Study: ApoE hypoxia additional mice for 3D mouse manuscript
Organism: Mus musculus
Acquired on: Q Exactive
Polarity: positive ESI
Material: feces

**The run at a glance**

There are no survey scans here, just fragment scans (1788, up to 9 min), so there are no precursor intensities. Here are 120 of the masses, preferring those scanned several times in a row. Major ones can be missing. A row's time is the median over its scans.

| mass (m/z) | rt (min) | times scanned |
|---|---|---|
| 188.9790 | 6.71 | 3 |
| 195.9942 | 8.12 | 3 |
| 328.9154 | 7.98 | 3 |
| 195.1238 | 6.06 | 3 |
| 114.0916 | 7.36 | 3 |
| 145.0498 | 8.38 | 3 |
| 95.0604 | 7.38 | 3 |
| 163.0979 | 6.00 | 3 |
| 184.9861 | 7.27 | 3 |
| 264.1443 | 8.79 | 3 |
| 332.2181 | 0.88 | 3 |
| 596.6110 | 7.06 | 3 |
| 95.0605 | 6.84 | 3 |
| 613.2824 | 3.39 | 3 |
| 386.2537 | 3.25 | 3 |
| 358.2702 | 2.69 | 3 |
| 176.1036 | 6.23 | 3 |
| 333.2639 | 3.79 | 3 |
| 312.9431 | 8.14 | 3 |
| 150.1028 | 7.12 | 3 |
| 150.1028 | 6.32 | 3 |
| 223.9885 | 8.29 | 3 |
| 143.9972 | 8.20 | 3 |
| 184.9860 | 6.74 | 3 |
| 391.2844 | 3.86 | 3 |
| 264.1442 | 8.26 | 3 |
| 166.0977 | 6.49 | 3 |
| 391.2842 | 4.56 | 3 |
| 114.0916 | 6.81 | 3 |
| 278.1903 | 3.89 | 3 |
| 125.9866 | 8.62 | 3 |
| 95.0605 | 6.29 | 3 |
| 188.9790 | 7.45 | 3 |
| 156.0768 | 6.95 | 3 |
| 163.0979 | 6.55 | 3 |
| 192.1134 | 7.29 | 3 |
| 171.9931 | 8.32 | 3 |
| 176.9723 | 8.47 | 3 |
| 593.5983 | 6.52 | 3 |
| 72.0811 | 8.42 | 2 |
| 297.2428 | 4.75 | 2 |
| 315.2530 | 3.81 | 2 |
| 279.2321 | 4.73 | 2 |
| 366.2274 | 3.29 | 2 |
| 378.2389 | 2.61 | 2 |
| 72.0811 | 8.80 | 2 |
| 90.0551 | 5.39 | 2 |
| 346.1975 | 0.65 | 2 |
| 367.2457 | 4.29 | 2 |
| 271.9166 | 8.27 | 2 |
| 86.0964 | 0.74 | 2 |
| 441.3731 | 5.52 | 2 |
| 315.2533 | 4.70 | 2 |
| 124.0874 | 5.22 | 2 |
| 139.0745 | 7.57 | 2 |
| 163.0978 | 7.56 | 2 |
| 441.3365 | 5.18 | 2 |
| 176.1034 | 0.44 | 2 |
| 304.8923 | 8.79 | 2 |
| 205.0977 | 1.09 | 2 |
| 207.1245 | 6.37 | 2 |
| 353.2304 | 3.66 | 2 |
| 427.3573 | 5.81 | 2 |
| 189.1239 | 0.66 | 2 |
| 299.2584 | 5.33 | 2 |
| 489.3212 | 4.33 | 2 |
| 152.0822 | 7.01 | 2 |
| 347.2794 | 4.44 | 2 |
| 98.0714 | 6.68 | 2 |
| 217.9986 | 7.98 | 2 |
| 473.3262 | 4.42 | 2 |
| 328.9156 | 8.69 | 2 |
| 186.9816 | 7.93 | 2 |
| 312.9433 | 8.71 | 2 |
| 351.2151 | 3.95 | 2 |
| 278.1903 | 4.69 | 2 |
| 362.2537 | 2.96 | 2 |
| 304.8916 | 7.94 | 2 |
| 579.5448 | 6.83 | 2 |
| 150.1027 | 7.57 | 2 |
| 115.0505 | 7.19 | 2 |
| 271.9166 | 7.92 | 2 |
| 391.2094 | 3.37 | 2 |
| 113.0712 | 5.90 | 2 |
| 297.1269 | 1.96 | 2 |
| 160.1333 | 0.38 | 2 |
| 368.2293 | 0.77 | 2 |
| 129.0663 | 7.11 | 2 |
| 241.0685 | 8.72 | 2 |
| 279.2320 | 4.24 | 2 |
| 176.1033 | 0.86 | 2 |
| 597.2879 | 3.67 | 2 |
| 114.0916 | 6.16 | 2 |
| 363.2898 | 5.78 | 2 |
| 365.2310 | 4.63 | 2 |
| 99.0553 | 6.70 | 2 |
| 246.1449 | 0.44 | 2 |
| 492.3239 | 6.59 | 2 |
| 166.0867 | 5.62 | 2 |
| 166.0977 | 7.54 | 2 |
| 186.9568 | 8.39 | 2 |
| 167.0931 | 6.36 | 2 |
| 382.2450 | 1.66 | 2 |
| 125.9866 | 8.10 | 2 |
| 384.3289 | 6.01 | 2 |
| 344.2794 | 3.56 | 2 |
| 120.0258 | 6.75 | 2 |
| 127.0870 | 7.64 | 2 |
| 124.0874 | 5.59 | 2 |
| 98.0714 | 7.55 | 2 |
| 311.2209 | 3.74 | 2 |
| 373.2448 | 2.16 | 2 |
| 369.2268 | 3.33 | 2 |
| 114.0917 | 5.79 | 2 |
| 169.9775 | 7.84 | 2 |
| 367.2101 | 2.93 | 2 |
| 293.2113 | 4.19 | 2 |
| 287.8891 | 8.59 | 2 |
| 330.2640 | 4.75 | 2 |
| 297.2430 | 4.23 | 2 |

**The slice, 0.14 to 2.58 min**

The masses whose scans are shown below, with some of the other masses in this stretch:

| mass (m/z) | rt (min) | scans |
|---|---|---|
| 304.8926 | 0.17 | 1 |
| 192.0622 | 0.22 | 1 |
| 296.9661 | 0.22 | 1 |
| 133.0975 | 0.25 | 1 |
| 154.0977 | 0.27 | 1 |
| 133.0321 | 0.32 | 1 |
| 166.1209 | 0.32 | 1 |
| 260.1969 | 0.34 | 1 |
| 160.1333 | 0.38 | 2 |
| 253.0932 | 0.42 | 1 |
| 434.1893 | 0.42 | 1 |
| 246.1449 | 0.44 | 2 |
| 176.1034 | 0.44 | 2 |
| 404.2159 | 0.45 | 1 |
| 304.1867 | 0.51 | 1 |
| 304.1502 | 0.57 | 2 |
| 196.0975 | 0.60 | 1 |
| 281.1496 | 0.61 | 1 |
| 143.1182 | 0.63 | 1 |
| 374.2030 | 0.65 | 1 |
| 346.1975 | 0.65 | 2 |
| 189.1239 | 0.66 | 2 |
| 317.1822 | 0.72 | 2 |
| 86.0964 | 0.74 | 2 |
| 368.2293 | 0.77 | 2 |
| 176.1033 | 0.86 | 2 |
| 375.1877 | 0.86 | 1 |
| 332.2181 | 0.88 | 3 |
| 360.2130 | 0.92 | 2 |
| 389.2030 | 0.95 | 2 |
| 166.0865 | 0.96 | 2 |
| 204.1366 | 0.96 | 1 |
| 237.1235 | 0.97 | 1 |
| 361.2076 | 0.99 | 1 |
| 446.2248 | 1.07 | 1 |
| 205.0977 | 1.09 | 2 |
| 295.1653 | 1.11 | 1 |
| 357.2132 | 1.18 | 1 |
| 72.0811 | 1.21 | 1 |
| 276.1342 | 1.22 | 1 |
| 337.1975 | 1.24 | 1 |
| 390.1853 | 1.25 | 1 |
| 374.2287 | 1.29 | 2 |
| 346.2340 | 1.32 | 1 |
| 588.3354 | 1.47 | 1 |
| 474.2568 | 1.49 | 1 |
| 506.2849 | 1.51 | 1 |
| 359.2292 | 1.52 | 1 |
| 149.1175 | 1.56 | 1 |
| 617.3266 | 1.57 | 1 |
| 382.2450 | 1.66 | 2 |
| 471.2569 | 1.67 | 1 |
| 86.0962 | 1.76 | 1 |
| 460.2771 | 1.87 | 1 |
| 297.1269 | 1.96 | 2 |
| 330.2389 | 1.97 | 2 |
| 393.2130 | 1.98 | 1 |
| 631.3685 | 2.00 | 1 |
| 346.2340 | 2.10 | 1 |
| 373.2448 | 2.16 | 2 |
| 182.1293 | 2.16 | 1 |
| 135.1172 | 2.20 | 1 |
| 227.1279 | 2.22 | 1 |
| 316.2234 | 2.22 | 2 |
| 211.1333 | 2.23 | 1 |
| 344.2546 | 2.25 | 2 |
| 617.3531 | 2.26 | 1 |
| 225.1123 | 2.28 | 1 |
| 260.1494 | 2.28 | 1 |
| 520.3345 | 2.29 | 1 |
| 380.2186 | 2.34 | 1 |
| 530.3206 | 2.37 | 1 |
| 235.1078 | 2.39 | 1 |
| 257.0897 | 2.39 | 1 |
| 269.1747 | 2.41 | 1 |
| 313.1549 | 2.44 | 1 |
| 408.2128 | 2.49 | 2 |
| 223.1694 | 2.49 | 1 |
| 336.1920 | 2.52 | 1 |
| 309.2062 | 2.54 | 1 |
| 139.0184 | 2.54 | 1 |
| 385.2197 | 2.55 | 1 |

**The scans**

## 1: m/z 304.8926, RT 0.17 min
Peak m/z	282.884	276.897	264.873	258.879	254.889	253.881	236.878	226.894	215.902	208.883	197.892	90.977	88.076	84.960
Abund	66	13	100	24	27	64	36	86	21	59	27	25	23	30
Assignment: Reads as inorganic or metal-containing ion.

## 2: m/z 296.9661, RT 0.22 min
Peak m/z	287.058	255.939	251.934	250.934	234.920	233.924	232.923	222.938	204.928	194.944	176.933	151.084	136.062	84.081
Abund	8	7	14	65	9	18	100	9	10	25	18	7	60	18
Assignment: Reads as inorganic or metal-containing ion.

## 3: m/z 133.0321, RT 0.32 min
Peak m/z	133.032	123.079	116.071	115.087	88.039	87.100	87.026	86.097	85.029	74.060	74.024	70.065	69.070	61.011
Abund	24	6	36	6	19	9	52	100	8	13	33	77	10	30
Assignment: Losses from the precursor: CH2O2 to 87.026. Fragments with one fitting formula: 85.029 C4H5O2+, 69.070 C5H9+.

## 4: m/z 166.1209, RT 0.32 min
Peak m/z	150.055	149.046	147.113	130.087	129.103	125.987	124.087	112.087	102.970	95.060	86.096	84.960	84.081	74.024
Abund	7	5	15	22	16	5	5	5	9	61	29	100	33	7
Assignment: Fragments with one fitting formula: 112.087 C5H10N3+, 95.060 C5H7N2+, 86.096 C5H12N+, 84.081 C5H10N+.

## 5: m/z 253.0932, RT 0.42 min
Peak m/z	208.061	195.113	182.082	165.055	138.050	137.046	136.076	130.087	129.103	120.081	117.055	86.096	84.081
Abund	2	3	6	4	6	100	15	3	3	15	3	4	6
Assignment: [M+H]+ of C10H12N4O4, probably Deoxyinosine, O=c1[nH]cnc2c1ncn2C1CC(O)C(CO)O1. Likely class: Purine nucleosides.
Peak assignments: m/z 84.081 C5H10N+ | m/z 120.081 C8H10N+ | m/z 136.076 C8H10NO+ | m/z 137.046 C5H5N4O+ from *n1cnc2c(=O)[nH]cnc21 | m/z 182.082 C9H12NO3+
Ranked candidates for C10H12N4O4 [M+H]+: 75% Deoxyinosine, O=c1[nH]cnc2c1ncn2C1CC(O)C(CO)O1 | 25% none of these

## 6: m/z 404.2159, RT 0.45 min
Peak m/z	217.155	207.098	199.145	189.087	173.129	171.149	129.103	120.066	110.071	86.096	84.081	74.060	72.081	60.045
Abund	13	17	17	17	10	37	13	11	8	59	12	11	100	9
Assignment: Tentative formulas, best first: C19H31N3NaO5+ 0.13. Fragments with one fitting formula: 173.129 C8H17N2O2+, 171.149 C9H19N2O+, 129.103 C6H13N2O+, 120.066 C4H10NO3+, 110.071 C5H8N3+, 86.096 C5H12N+, 84.081 C5H10N+, 74.060 C3H8NO+, 72.081 C4H10N+, 60.045 C2H6NO+.

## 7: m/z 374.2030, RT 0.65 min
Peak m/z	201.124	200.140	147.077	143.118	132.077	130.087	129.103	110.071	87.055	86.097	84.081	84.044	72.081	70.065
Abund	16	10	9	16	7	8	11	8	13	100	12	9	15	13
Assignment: Ion C15H28N5O6+, likely [M+H]+ of C15H27N5O6; structure open. This scan alone may not settle the call.
Peak assignments: m/z 70.065 C4H8N+ | m/z 72.081 C4H10N+ | m/z 84.044 C4H6NO+ | m/z 84.081 C5H10N+ | m/z 86.097 C5H12N+ | m/z 87.055 C3H7N2O+ | m/z 110.071 C5H8N3+ | m/z 129.103 C6H13N2O+ | m/z 130.087 C6H12NO2+ | m/z 132.077 C4H10N3O2+ | m/z 143.118 C7H15N2O+ | m/z 147.077 C5H11N2O3+ | m/z 200.140 C9H18N3O2+ | m/z 201.124 C9H17N2O3+

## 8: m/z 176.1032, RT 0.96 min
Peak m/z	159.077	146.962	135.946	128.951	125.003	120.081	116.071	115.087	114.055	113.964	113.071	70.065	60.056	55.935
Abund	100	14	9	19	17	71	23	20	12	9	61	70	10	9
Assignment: Tentatively Citrulline, NC(=O)NCCCC(N)C(=O)O (C6H13N3O3, [M+H]+). Likely class: Carboxylic acids and derivatives.
Peak assignments: m/z 70.065 C4H8N+ | m/z 113.071 C5H9N2O+ | m/z 114.055 C5H8NO2+ | m/z 115.087 C5H11N2O+ | m/z 116.071 C5H10NO2+ | m/z 159.077 C6H11N2O3+
Ranked candidates for C6H13N3O3 [M+H]+: 67% Citrulline, NC(=O)NCCCC(N)C(=O)O | 33% none of these

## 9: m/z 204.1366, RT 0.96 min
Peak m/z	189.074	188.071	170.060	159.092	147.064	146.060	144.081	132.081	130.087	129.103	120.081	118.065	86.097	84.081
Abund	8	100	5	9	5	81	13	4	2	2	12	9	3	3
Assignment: Fragments with one fitting formula: 159.092 C10H11N2+, 144.081 C10H10N+, 120.081 C8H10N+, 118.065 C8H8N+.

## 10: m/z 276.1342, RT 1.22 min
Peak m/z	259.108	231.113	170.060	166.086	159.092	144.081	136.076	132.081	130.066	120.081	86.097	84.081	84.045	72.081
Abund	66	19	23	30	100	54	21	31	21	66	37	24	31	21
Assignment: [M+H]+ of C14H17N3O3; a weak lead is tryptophylalanine, CC(NC(=O)C(N)Cc1c[nH]c2ccccc12)C(=O)O or something close to it. Likely class: Carboxylic acids and derivatives.
Peak assignments: m/z 72.081 C4H10N+ | m/z 84.045 C4H6NO+ | m/z 84.081 C5H10N+ | m/z 86.097 C5H12N+ | m/z 120.081 C8H10N+ | m/z 130.066 C9H8N+ | m/z 132.081 C9H10N+ | m/z 136.076 C8H10NO+ | m/z 144.081 C10H10N+ | m/z 159.092 C10H11N2+ | m/z 166.086 C9H12NO2+ | m/z 170.060 C11H8NO+ | m/z 231.113 C13H15N2O2+ | m/z 259.108 C14H15N2O3+

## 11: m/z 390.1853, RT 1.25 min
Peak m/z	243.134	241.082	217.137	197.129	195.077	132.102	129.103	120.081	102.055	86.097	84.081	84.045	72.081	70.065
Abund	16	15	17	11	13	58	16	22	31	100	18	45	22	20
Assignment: Tentative formulas, best first: C20H28N3O3S+ 0.59. The first would be C20H27N3O3S as [M+H]+. If C20H28N3O3S+: assigned ions: 217.137 C10H21N2OS+, 197.129 C10H17N2O2+, 195.077 C9H11N2O3+, 132.102 C6H14NO2+, 129.103 C6H13N2O+, 120.081 C8H10N+, 102.055 C4H8NO2+, 86.097 C5H12N+, 84.081 C5H10N+, 84.045 C4H6NO+, 72.081 C4H10N+, 70.065 C4H8N+.

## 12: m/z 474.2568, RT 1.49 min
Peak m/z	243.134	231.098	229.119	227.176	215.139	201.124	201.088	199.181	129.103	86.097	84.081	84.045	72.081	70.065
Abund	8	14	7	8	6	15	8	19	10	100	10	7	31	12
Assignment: Tentative formulas, best first: C20H36N5O8+ 0.08. Fragments with one fitting formula: 129.103 C6H13N2O+, 86.097 C5H12N+, 84.081 C5H10N+, 84.045 C4H6NO+, 72.081 C4H10N+, 70.065 C4H8N+.

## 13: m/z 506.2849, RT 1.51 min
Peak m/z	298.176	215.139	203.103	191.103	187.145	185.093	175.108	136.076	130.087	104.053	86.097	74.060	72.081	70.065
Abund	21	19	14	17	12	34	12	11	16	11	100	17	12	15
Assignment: Best ion formula, uncertain: C21H40N5O9+.
Peak assignments: m/z 70.065 C4H8N+ | m/z 72.081 C4H10N+ | m/z 74.060 C3H8NO+ | m/z 86.097 C5H12N+ | m/z 130.087 C6H12NO2+ | m/z 136.076 C8H10NO+ | m/z 175.108 C7H15N2O3+ | m/z 185.093 C8H13N2O3+ | m/z 187.145 C9H19N2O2+ | m/z 191.103 C7H15N2O4+ | m/z 203.103 C8H15N2O4+ | m/z 215.139 C10H19N2O3+ | m/z 298.176 C14H24N3O4+
Ranked candidates for C21H39N5O9 [M+H]+: 11% CC(C)CC(NC(=O)C(NC(=O)C(N)C(C)O)C(C)O)C(=O)NC(C(=O)NC(C)C(=O)O)C(C)O (in silico) | 89% none of these

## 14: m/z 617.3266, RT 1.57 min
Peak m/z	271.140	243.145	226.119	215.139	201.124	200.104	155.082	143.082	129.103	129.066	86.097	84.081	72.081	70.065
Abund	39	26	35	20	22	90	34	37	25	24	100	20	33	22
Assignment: Fragments with one fitting formula: 155.082 C7H11N2O2+, 143.082 C6H11N2O2+, 129.103 C6H13N2O+, 129.066 C5H9N2O2+, 86.097 C5H12N+, 84.081 C5H10N+, 72.081 C4H10N+, 70.065 C4H8N+.

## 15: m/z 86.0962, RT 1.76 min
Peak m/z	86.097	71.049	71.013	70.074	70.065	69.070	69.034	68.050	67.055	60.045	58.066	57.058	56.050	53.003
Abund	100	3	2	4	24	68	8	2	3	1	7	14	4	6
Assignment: Ion C5H12N+, likely [M+H]+ of C5H11N; structure open.
Peak assignments: m/z 56.050 C3H6N+ | m/z 58.066 C3H8N+ | m/z 69.070 C5H9+ | m/z 70.065 C4H8N+ | m/z 86.097 C5H12N+ (precursor)
Ranked candidates for C5H11N [M+H]+: 33% Piperidine, C1CCNCC1 | 9% pentan-2-imine, CCCC(C)=N | 58% none of these

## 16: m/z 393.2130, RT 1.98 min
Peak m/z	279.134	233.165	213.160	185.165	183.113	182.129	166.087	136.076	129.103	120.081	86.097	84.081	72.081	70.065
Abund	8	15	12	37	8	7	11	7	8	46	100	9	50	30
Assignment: [M+H]+ of C19H28N4O5; a weak lead is Val-Gln-Phe, CC(C)C(N)C(=O)NC(CCC(N)=O)C(=O)NC(Cc1ccccc1)C(=O)O or something close to it. This scan alone may not settle the call.
Peak assignments: m/z 70.065 C4H8N+ | m/z 72.081 C4H10N+ | m/z 84.081 C5H10N+ | m/z 86.097 C5H12N+ | m/z 120.081 C8H10N+ | m/z 129.103 C6H13N2O+ | m/z 136.076 C8H10NO+ | m/z 166.087 C9H12NO2+ | m/z 182.129 C9H16N3O+ | m/z 183.113 C9H15N2O2+ | m/z 185.165 C10H21N2O+ | m/z 213.160 C11H21N2O2+ | m/z 233.165 C14H21N2O+ | m/z 279.134 C14H19N2O4+

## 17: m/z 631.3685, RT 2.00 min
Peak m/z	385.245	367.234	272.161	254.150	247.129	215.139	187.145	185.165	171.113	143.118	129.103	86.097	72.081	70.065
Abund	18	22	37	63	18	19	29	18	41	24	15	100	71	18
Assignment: Best ion formula, uncertain: C28H51N6O10+.
Peak assignments: m/z 70.065 C4H8N+ | m/z 72.081 C4H10N+ | m/z 86.097 C5H12N+ | m/z 129.103 C6H13N2O+ | m/z 143.118 C7H15N2O+ | m/z 171.113 C8H15N2O2+ | m/z 185.165 C10H21N2O+ | m/z 187.145 C9H19N2O2+ | m/z 215.139 C10H19N2O3+ | m/z 247.129 C10H19N2O5+ | m/z 254.150 C12H20N3O3+ | m/z 272.161 C12H22N3O4+

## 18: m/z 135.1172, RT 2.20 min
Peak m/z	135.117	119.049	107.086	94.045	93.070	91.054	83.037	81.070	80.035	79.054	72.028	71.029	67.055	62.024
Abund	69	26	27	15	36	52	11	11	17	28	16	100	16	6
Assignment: The ion is C10H15+.

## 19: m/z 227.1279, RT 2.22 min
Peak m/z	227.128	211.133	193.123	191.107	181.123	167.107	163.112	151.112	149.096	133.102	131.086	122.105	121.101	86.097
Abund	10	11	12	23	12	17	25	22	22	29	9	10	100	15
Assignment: Losses from the precursor: 2 H2O to 191.107, CH2O2 to 181.123, C2H4O2 to 167.107, CH2O2 + H2O to 163.112. Fragments with one fitting formula: 163.112 C11H15O+, 151.112 C10H15O+, 149.096 C10H13O+, 133.102 C10H13+, 121.101 C9H13+, 86.097 C5H12N+.

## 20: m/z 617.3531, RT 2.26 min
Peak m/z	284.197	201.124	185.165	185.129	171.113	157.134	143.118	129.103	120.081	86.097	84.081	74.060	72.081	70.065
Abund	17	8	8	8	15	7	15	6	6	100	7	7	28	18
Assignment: Best ion formula, uncertain: C27H49N6O10+.
Peak assignments: m/z 70.065 C4H8N+ | m/z 72.081 C4H10N+ | m/z 74.060 C3H8NO+ | m/z 84.081 C5H10N+ | m/z 86.097 C5H12N+ | m/z 120.081 C8H10N+ | m/z 129.103 C6H13N2O+ | m/z 143.118 C7H15N2O+ | m/z 157.134 C8H17N2O+ | m/z 171.113 C8H15N2O2+ | m/z 185.129 C9H17N2O2+ | m/z 185.165 C10H21N2O+ | m/z 201.124 C9H17N2O3+ | m/z 284.197 C14H26N3O3+

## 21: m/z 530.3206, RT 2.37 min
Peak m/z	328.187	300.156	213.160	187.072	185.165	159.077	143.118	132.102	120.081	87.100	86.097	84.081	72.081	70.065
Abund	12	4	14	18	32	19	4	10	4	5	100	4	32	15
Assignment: Ion C24H44N5O8+, likely [M+H]+ of C24H43N5O8; structure open.
Peak assignments: m/z 70.065 C4H8N+ | m/z 72.081 C4H10N+ | m/z 84.081 C5H10N+ | m/z 86.097 C5H12N+ | m/z 120.081 C8H10N+ | m/z 132.102 C6H14NO2+ | m/z 143.118 C7H15N2O+ | m/z 159.077 C6H11N2O3+ | m/z 185.165 C10H21N2O+ | m/z 187.072 C7H11N2O4+ | m/z 213.160 C11H21N2O2+ | m/z 300.156 C13H22N3O5+ | m/z 328.187 C15H26N3O5+

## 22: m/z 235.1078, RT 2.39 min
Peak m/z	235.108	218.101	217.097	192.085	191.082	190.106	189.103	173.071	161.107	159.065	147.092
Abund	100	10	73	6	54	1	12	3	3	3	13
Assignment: Tentatively 4-(2-hydroxyethyl)-6,7-dimethyl-1H-quinoxaline-2,3-dione, Cc1cc2[nH]c(=O)c(=O)n(CCO)c2cc1C (C12H14N2O3, [M+H]+).
Peak assignments: m/z 147.092 C9H11N2+ | m/z 161.107 C10H13N2+ | m/z 173.071 C10H9N2O+ | m/z 189.103 C11H13N2O+ | m/z 191.082 C10H11N2O2+ | m/z 217.097 C12H13N2O2+ | m/z 235.108 C12H15N2O3+ (precursor)
Ranked candidates for C12H14N2O3 [M+H]+: 56% 4-(2-hydroxyethyl)-6,7-dimethyl-1H-quinoxaline-2,3-dione, Cc1cc2[nH]c(=O)c(=O)n(CCO)c2cc1C | 44% none of these

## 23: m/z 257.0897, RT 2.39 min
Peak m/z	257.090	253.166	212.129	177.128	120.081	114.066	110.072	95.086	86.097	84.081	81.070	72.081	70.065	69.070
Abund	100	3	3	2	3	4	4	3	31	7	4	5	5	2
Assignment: Comes out with scan 22, and the two masses fit one molecule, C12H14N2O3, as [M+H]+ there and [M+Na]+ here. That would make the ion C12H14N2NaO3+.

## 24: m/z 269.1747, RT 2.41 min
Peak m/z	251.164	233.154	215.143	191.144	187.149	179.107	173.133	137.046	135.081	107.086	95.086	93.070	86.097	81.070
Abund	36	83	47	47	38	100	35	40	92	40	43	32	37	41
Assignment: Losses from the precursor: H2O to 251.164, 2 H2O to 233.154, 3 H2O to 215.143. Fragments with one fitting formula: 135.081 C9H11O+, 107.086 C8H11+, 95.086 C7H11+, 93.070 C7H9+, 86.097 C5H12N+, 81.070 C6H9+.

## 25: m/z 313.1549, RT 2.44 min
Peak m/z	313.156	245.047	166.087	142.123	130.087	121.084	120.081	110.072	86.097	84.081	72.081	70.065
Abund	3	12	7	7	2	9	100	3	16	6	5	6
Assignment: Likely Phe-Phe, NC(Cc1ccccc1)C(=O)NC(Cc1ccccc1)C(=O)O or a close isomer (C18H20N2O3, [M+H]+).
Peak assignments: m/z 70.065 C4H8N+ | m/z 72.081 C4H10N+ | m/z 84.081 C5H10N+ | m/z 86.097 C5H12N+ | m/z 120.081 C8H10N+ | m/z 142.123 C8H16NO+ | m/z 166.087 C9H12NO2+ | m/z 313.156 C18H21N2O3+ (precursor)

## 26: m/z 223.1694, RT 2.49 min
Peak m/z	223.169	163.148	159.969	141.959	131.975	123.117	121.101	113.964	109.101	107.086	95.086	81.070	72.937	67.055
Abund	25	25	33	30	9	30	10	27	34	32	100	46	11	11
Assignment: Ion C14H23O2+, likely [M+H]+ of C14H22O2; structure open.
Peak assignments: m/z 67.055 C5H7+ | m/z 81.070 C6H9+ | m/z 95.086 C7H11+ | m/z 107.086 C8H11+ | m/z 109.101 C8H13+ | m/z 121.101 C9H13+ | m/z 123.117 C9H15+ | m/z 163.148 C12H19+ | m/z 223.169 C14H23O2+ (precursor)

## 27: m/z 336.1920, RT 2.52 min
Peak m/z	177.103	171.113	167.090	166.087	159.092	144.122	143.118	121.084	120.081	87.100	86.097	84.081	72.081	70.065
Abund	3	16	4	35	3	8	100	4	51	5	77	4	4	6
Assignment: [M+H]+ of C17H25N3O4; a weak lead is Gly-Leu-Phe, CC(C)CC(NC(=O)CN)C(=O)NC(Cc1ccccc1)C(=O)O or something close to it.
Peak assignments: m/z 70.065 C4H8N+ | m/z 72.081 C4H10N+ | m/z 84.081 C5H10N+ | m/z 86.097 C5H12N+ | m/z 120.081 C8H10N+ | m/z 143.118 C7H15N2O+ | m/z 166.087 C9H12NO2+ | m/z 171.113 C8H15N2O2+
Ranked candidates for C17H25N3O4 [M+H]+: 29% Gly-Leu-Phe, CC(C)CC(NC(=O)CN)C(=O)NC(Cc1ccccc1)C(=O)O | 5% Gly-Phe-Leu, CC(C)CC(NC(=O)C(Cc1ccccc1)NC(=O)CN)C(=O)O | 5% Gly-Phe-Ile, CCC(C)C(NC(=O)C(Cc1ccccc1)NC(=O)CN)C(=O)O | 5% Gly-Ile-Phe, CCC(C)C(NC(=O)CN)C(=O)NC(Cc1ccccc1)C(=O)O | 56% none of these

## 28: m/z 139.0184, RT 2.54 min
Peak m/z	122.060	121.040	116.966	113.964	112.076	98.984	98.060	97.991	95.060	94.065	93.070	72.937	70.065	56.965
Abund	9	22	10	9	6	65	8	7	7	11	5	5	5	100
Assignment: Not annotated.

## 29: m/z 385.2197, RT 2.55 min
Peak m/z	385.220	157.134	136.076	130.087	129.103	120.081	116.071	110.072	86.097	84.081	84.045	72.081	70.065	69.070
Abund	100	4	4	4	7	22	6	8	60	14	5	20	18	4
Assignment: Tentative formulas, best first: C16H29N6O5+ 0.47. Fragments with one fitting formula: 157.134 C8H17N2O+, 136.076 C8H10NO+, 130.087 C6H12NO2+, 129.103 C6H13N2O+, 120.081 C8H10N+, 116.071 C5H10NO2+, 110.072 C5H8N3+, 86.097 C5H12N+, 84.081 C5H10N+, 84.045 C4H6NO+, 72.081 C4H10N+, 70.065 C4H8N+, 69.070 C5H9+.

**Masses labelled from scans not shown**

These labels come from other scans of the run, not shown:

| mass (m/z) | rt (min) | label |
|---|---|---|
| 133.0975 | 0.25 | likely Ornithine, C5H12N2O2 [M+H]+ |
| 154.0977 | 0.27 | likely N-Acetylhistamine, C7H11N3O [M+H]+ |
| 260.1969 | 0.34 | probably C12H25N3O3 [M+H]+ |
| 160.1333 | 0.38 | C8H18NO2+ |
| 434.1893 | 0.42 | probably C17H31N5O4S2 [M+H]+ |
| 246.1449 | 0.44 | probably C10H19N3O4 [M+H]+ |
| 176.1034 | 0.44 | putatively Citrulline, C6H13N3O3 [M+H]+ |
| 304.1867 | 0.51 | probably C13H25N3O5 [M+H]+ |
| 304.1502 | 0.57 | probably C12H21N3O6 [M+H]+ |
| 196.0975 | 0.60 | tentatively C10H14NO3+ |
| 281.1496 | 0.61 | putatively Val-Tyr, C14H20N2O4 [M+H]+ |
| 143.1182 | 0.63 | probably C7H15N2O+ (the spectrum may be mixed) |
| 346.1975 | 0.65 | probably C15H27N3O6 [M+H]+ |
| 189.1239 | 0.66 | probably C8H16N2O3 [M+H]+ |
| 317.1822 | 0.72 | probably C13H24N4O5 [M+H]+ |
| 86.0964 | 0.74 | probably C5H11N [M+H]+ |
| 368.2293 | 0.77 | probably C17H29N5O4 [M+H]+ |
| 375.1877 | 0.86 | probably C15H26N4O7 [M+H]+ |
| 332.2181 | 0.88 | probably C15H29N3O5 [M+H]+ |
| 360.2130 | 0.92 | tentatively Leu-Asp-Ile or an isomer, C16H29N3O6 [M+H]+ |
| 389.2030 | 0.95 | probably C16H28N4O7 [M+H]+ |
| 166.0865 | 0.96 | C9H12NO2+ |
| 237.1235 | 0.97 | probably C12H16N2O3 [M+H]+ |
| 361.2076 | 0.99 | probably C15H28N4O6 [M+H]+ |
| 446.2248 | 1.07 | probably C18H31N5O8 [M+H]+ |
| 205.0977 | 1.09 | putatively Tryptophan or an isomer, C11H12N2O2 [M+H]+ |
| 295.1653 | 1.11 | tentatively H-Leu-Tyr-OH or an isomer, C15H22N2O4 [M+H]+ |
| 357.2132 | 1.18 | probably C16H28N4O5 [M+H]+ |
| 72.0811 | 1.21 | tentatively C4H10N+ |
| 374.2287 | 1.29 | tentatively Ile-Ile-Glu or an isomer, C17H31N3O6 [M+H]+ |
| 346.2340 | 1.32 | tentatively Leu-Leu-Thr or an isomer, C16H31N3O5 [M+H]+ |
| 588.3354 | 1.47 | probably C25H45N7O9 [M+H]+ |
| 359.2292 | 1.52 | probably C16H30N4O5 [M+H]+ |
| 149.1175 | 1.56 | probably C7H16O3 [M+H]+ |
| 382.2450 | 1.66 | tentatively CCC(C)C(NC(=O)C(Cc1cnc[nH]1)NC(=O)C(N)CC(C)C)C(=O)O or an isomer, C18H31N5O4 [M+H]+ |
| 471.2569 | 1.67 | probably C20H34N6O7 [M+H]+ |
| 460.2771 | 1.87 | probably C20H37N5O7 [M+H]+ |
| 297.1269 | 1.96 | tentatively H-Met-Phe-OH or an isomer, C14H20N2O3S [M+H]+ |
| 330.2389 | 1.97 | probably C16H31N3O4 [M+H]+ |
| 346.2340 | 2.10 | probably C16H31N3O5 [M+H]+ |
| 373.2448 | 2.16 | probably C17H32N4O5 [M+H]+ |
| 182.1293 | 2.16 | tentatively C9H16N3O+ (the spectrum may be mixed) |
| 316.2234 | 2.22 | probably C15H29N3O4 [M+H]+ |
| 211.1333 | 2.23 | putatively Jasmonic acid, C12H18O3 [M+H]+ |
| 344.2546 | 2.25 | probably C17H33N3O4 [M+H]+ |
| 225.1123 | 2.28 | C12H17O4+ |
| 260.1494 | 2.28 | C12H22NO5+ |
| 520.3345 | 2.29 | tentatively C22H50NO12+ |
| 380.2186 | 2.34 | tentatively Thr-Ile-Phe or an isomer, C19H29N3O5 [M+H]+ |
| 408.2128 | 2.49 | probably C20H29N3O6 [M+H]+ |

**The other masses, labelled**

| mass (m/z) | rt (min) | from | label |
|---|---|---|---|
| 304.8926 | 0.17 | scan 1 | probably an inorganic or metal-containing ion |
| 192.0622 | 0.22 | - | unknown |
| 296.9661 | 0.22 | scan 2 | probably an inorganic or metal-containing ion |
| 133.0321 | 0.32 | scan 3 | unknown |
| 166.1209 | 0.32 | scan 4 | unknown |
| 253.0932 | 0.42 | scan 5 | likely Deoxyinosine, C10H12N4O4 [M+H]+ |
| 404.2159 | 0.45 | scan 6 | unknown |
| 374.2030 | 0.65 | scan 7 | probably C15H27N5O6 [M+H]+ |
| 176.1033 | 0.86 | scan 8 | tentatively Citrulline, C6H13N3O3 [M+H]+ |
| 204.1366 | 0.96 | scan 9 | unknown |
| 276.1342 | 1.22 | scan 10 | tentatively tryptophylalanine or an isomer, C14H17N3O3 [M+H]+ |
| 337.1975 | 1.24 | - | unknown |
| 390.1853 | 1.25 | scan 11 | unknown |
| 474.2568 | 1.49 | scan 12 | unknown |
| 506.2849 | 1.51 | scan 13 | tentatively C21H40N5O9+ |
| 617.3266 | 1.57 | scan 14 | unknown |
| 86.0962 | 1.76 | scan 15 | probably C5H11N [M+H]+ |
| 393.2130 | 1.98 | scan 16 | tentatively Val-Gln-Phe or an isomer, C19H28N4O5 [M+H]+ |
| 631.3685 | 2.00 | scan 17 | tentatively C28H51N6O10+ |
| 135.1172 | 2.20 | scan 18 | probably C10H15+ |
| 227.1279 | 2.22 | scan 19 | unknown |
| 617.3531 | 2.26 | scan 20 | tentatively C27H49N6O10+ |
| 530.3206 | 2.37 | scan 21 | probably C24H43N5O8 [M+H]+ |
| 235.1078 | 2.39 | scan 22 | tentatively 4-(2-hydroxyethyl)-6,7-dimethyl-1H-quinoxaline-2,3-dione, C12H14N2O3 [M+H]+ |
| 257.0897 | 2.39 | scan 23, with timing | probably [M+Na]+ of the molecule that gives 235.1078 (C12H14N2O3) |
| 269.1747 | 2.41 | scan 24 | unknown |
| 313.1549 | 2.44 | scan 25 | likely Phe-Phe or an isomer, C18H20N2O3 [M+H]+ |
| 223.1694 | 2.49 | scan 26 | probably C14H22O2 [M+H]+ |
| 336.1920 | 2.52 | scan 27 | tentatively Gly-Leu-Phe or an isomer, C17H25N3O4 [M+H]+ |
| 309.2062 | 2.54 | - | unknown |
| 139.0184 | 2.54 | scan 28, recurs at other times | unknown (perhaps background, or a peak's tail) |
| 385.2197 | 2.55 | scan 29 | unknown |

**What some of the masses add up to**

- At 2.39 min, 2 masses probably come from one molecule, tentatively 4-(2-hydroxyethyl)-6,7-dimethyl-1H-quinoxaline-2,3-dione (C12H14N2O3): 235.1078 [M+H]+ and 257.0897 [M+Na]+.